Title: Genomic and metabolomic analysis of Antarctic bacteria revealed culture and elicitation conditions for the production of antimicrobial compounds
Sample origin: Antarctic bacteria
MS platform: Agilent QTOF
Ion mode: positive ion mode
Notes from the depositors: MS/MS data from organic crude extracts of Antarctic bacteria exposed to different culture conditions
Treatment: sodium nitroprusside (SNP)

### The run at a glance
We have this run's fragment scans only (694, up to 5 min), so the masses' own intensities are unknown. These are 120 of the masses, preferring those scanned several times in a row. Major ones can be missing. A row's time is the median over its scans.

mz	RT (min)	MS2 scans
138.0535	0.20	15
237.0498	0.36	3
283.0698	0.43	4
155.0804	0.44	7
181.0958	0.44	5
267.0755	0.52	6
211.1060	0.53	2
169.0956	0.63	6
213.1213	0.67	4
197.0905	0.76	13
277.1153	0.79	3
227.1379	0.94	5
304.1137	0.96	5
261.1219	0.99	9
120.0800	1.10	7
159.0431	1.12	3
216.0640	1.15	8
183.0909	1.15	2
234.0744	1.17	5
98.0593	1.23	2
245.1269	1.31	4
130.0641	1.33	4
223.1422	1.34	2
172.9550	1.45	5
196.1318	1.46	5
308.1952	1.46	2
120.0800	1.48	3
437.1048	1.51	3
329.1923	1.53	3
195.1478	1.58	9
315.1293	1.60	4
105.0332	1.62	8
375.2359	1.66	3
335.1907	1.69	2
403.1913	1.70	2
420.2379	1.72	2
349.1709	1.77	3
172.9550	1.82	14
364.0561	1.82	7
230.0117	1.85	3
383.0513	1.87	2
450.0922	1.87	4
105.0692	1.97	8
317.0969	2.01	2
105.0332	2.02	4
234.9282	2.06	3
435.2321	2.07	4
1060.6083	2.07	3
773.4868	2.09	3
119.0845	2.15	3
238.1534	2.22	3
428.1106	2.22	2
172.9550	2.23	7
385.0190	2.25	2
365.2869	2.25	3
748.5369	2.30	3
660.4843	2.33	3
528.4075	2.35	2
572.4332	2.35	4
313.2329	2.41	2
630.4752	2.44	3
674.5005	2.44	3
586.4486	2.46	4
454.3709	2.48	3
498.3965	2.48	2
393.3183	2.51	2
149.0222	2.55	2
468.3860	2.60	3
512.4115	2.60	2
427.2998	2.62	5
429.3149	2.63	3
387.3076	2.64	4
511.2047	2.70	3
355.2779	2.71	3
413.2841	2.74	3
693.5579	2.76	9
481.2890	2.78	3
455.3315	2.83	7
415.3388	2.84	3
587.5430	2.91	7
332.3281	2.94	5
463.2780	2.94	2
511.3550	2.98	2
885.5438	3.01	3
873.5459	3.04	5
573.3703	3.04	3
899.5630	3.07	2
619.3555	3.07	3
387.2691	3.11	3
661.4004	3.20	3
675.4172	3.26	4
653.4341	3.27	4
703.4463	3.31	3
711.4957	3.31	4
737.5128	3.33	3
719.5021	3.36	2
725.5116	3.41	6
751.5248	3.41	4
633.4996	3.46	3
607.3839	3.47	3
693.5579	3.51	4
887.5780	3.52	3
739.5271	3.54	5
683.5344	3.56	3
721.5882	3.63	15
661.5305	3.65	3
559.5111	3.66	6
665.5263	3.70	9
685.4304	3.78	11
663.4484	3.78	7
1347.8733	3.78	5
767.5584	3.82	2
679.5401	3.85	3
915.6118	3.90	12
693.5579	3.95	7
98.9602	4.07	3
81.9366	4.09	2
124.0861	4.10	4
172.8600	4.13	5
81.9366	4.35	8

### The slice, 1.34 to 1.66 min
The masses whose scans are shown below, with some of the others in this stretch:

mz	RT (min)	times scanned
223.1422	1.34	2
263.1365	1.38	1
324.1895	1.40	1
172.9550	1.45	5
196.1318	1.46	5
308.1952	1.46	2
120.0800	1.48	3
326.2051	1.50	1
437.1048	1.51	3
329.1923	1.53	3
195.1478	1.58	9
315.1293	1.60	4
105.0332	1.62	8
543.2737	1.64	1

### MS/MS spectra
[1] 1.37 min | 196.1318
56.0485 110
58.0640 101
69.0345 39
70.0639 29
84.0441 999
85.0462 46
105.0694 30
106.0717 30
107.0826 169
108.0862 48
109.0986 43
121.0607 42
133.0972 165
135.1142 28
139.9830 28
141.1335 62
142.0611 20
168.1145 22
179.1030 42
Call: Ion formula C11H18NO2+; adduct and structure open. This scan alone may not settle the call. (p = 0.98).
Peaks:
  56.0485 = C3H6N+ (C8H12O2 lost)
  58.0640 = C3H8N+ (C8H10O2 lost)
  84.0441 = C4H6NO+ (C7H12O lost)

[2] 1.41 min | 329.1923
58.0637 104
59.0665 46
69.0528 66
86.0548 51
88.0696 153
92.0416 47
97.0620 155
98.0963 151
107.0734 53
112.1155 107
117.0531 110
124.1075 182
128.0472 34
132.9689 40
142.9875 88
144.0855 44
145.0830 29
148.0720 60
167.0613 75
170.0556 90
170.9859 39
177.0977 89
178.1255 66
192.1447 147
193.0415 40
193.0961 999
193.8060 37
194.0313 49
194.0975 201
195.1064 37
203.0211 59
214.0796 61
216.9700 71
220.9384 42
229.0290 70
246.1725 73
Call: Fragments with one fitting formula: 117.0531 C5H9O3+, 98.0963 C6H12N+, 58.0637 C3H8N+.

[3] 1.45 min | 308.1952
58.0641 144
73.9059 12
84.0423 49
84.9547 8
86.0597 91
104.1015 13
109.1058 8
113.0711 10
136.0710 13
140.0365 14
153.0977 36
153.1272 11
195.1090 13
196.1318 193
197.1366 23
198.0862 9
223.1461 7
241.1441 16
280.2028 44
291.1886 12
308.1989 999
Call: Best ion formula, uncertain: C16H26N3O3+. (p = 0.68).
Peaks:
  58.0641 = C3H8N+
  86.0597 = C4H8NO+
  113.0711 = C5H9N2O+ (C11H17NO2 lost)
  136.0710 = C3H10N3O3+ (C13H16 lost)
  153.1272 = C10H17O+ (C6H9N3O2 lost)
  196.1318 = C11H18NO2+ (C5H8N2O lost)
  198.0862 = C8H12N3O3+ (C8H14 lost)
  280.2028 = C15H26N3O2+ (CO lost)
  308.1989 = precursor

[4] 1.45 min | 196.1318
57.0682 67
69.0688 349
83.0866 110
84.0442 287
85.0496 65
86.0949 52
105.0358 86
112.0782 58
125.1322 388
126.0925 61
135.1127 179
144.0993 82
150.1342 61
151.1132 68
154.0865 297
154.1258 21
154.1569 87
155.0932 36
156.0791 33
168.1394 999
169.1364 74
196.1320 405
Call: Best ion formula, uncertain: C11H18NO2+. (p = 0.81).
Peaks:
  57.0682 = C4H9+ (C7H9NO2 lost)
  69.0688 = C5H9+ (C6H9NO2 lost)
  83.0866 = C6H11+ (C5H7NO2 lost)
  84.0442 = C4H6NO+ (C7H12O lost)
  86.0949 = C5H12N+ (C6H6O2 lost)
  125.1322 = C9H17+ (C2HNO2 lost)
  126.0925 = C7H12NO+ (C4H6O lost)
  154.0865 = C8H12NO2+ (C3H6 lost)
  168.1394 = C10H18NO+ (CO lost)
  196.1320 = precursor

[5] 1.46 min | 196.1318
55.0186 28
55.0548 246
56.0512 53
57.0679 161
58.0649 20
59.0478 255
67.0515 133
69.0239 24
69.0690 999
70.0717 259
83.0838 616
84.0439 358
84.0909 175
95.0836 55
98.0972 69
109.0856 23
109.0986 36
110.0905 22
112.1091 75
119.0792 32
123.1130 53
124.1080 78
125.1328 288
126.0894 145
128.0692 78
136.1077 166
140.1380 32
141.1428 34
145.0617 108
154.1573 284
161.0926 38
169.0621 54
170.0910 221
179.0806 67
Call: Best ion formula, uncertain: C11H18NO2+. (p = 0.84).
Peaks:
  55.0548 = C4H7+ (C7H11NO2 lost)
  59.0478 = C3H7O+ (C8H11NO lost)
  69.0690 = C5H9+ (C6H9NO2 lost)
  83.0838 = C6H11+ (C5H7NO2 lost)
  84.0439 = C4H6NO+ (C7H12O lost)
  95.0836 = C7H11+ (C4H7NO2 lost)
  98.0972 = C6H12N+ (C5H6O2 lost)
  125.1328 = C9H17+ (C2HNO2 lost)
  126.0894 = C7H12NO+ (C4H6O lost)
  128.0692 = C6H10NO2+ (C5H8 lost)

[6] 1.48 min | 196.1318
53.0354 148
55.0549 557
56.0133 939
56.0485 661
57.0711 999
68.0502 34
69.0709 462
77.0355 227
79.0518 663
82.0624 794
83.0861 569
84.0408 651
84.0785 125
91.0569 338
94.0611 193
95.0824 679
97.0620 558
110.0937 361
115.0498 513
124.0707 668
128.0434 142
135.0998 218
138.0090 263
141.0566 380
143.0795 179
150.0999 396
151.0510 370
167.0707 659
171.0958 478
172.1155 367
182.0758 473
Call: Best ion formula, uncertain: C11H18NO2+. Much of the strong signal is not assigned to this ion.

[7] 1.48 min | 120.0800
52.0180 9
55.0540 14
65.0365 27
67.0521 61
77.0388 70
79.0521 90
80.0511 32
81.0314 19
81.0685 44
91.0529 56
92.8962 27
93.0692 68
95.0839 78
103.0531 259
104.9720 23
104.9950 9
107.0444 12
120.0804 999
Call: Ion formula C8H10N+; adduct and structure open. (p = 0.99).
Peaks:
  55.0540 = C4H7+ (C4H3N lost)
  77.0388 = C6H5+ (C2H5N lost)
  81.0685 = C6H9+ (C2HN lost)
  91.0529 = C7H7+ (CH3N lost)
  93.0692 = C7H9+ (HCN lost)
  103.0531 = C8H7+ (NH3 lost)
  120.0804 = precursor

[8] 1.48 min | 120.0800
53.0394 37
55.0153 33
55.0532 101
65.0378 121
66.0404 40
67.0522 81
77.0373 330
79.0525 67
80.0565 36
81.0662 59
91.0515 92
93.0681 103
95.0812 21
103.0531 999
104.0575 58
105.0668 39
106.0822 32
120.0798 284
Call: Ion formula C8H10N+; adduct and structure open. (p = 1.00).
Peaks:
  55.0532 = C4H7+ (C4H3N lost)
  65.0378 = C5H5+ (C3H5N lost)
  77.0373 = C6H5+ (C2H5N lost)
  79.0525 = C6H7+ (C2H3N lost)
  93.0681 = C7H9+ (HCN lost)
  103.0531 = C8H7+ (NH3 lost)
  120.0798 = precursor

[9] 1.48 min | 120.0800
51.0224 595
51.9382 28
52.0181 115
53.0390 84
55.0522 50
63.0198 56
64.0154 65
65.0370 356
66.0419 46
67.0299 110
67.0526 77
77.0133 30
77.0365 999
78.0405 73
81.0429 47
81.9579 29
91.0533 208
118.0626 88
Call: Ion formula C8H10N+; adduct and structure open. This scan alone may not settle the call. (p = 0.98).
Peaks:
  51.0224 = C4H3+ (C4H7N lost)
  52.0181 = C3H2N+ (C5H8 lost)
  53.0390 = C4H5+ (C4H5N lost)
  65.0370 = C5H5+ (C3H5N lost)
  67.0526 = C5H7+ (C3H3N lost)
  91.0533 = C7H7+ (CH3N lost)

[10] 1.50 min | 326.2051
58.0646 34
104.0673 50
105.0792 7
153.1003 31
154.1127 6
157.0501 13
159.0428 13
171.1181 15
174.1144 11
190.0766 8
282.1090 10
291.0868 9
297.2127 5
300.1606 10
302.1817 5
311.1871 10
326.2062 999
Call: Best ion formula, uncertain: C16H28N3O4+. Another ion of the same compound would help confirm this.

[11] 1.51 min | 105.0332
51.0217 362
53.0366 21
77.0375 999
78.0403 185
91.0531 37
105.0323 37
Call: Best ion formula, uncertain: C7H5O+. This scan alone may not settle the call. (p = 0.83).
Peaks:
  51.0217 = C4H3+ (C3H2O lost)
  77.0375 = C6H5+ (CO lost)
  105.0323 = precursor

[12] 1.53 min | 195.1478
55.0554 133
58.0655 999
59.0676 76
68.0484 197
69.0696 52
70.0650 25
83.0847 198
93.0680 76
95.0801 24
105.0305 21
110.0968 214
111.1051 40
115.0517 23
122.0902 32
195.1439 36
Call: Ion formula C11H19N2O+; adduct and structure open. (p = 1.00).
Peaks:
  55.0554 = C4H7+ (C7H12N2O lost)
  58.0655 = C3H8N+ (C8H11NO lost)
  68.0484 = C4H6N+ (C7H13NO lost)
  69.0696 = C5H9+ (C6H10N2O lost)
  83.0847 = C6H11+ (C5H8N2O lost)
  93.0680 = C7H9+ (C4H10N2O lost)
  110.0968 = C7H12N+ (C4H7NO lost)

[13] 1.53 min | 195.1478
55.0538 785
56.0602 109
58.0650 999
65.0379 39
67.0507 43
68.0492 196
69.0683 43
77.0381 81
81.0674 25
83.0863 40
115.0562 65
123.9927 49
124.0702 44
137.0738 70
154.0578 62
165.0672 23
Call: Best ion formula, uncertain: C11H19N2O+. (p = 0.70).
Peaks:
  55.0538 = C4H7+ (C7H12N2O lost)
  58.0650 = C3H8N+ (C8H11NO lost)
  68.0492 = C4H6N+ (C7H13NO lost)
  69.0683 = C5H9+ (C6H10N2O lost)
  77.0381 = C6H5+ (C5H14N2O lost)

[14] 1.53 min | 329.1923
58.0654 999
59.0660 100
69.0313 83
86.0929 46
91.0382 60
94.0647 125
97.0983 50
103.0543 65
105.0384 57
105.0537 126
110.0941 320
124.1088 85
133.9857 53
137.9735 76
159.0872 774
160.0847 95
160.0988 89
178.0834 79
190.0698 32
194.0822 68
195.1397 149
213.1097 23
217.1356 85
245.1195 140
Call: Fragments with one fitting formula: 105.0537 C4H9O3+, 103.0543 C8H7+, 91.0382 C3H7O3+, 58.0654 C3H8N+.

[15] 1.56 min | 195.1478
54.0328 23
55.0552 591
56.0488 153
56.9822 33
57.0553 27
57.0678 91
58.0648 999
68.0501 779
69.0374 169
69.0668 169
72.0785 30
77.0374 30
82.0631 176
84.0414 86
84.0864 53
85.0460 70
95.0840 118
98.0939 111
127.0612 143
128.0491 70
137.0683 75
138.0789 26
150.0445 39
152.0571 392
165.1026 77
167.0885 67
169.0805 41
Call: Best ion formula, uncertain: C11H19N2O+. (p = 0.80).
Peaks:
  55.0552 = C4H7+ (C7H12N2O lost)
  56.0488 = C3H6N+ (C8H13NO lost)
  58.0648 = C3H8N+ (C8H11NO lost)
  68.0501 = C4H6N+ (C7H13NO lost)
  95.0840 = C7H11+ (C4H8N2O lost)
  165.1026 = C9H13N2O+ (C2H6 lost)

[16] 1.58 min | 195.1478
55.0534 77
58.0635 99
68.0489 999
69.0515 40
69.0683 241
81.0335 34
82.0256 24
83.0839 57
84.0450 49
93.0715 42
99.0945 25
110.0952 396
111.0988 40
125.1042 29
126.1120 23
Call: Best ion formula, uncertain: C11H19N2O+. (p = 0.78).
Peaks:
  55.0534 = C4H7+ (C7H12N2O lost)
  58.0635 = C3H8N+ (C8H11NO lost)
  68.0489 = C4H6N+ (C7H13NO lost)
  69.0683 = C5H9+ (C6H10N2O lost)
  83.0839 = C6H11+ (C5H8N2O lost)
  84.0450 = C4H6NO+ (C7H13N lost)
  110.0952 = C7H12N+ (C4H7NO lost)

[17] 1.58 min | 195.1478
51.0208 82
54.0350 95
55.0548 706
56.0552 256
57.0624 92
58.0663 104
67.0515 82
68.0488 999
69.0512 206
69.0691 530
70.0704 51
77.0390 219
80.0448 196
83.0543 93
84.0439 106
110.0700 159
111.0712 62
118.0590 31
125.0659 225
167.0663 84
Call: Best ion formula, uncertain: C11H19N2O+. (p = 0.81).
Peaks:
  54.0350 = C3H4N+ (C8H15NO lost)
  55.0548 = C4H7+ (C7H12N2O lost)
  58.0663 = C3H8N+ (C8H11NO lost)
  68.0488 = C4H6N+ (C7H13NO lost)
  69.0691 = C5H9+ (C6H10N2O lost)
  77.0390 = C6H5+ (C5H14N2O lost)
  84.0439 = C4H6NO+ (C7H13N lost)

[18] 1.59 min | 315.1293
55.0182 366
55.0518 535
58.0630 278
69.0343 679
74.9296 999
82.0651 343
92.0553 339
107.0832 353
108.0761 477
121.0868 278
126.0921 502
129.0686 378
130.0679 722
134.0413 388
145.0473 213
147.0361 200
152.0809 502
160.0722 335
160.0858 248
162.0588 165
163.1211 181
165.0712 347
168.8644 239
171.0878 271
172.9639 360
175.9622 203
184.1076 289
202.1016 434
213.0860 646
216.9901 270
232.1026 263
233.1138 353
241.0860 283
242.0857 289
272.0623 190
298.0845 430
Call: Fragments with one fitting formula: 126.0921 C7H12NO+, 82.0651 C5H8N+, 55.0182 C3H3O+.

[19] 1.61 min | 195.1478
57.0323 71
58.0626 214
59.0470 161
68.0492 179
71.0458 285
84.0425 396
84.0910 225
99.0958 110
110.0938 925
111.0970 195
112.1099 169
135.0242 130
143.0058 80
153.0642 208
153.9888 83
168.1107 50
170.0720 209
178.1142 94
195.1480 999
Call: Best ion formula, uncertain: C11H19N2O+. This scan alone may not settle the call. Much of the strong signal is not assigned to this ion.

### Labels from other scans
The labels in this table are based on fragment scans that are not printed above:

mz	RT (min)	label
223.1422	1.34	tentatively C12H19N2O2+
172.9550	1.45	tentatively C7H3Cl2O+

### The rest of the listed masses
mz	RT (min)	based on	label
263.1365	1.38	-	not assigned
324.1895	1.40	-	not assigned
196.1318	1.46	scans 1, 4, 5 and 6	probably C11H18NO2+
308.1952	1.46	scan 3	tentatively C16H26N3O3+
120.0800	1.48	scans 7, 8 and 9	C8H10N+
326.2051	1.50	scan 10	tentatively C16H28N3O4+
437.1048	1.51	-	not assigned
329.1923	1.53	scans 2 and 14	not assigned
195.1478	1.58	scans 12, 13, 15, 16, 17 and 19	C11H19N2O+
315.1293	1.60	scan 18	not assigned
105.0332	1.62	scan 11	tentatively C7H5O+
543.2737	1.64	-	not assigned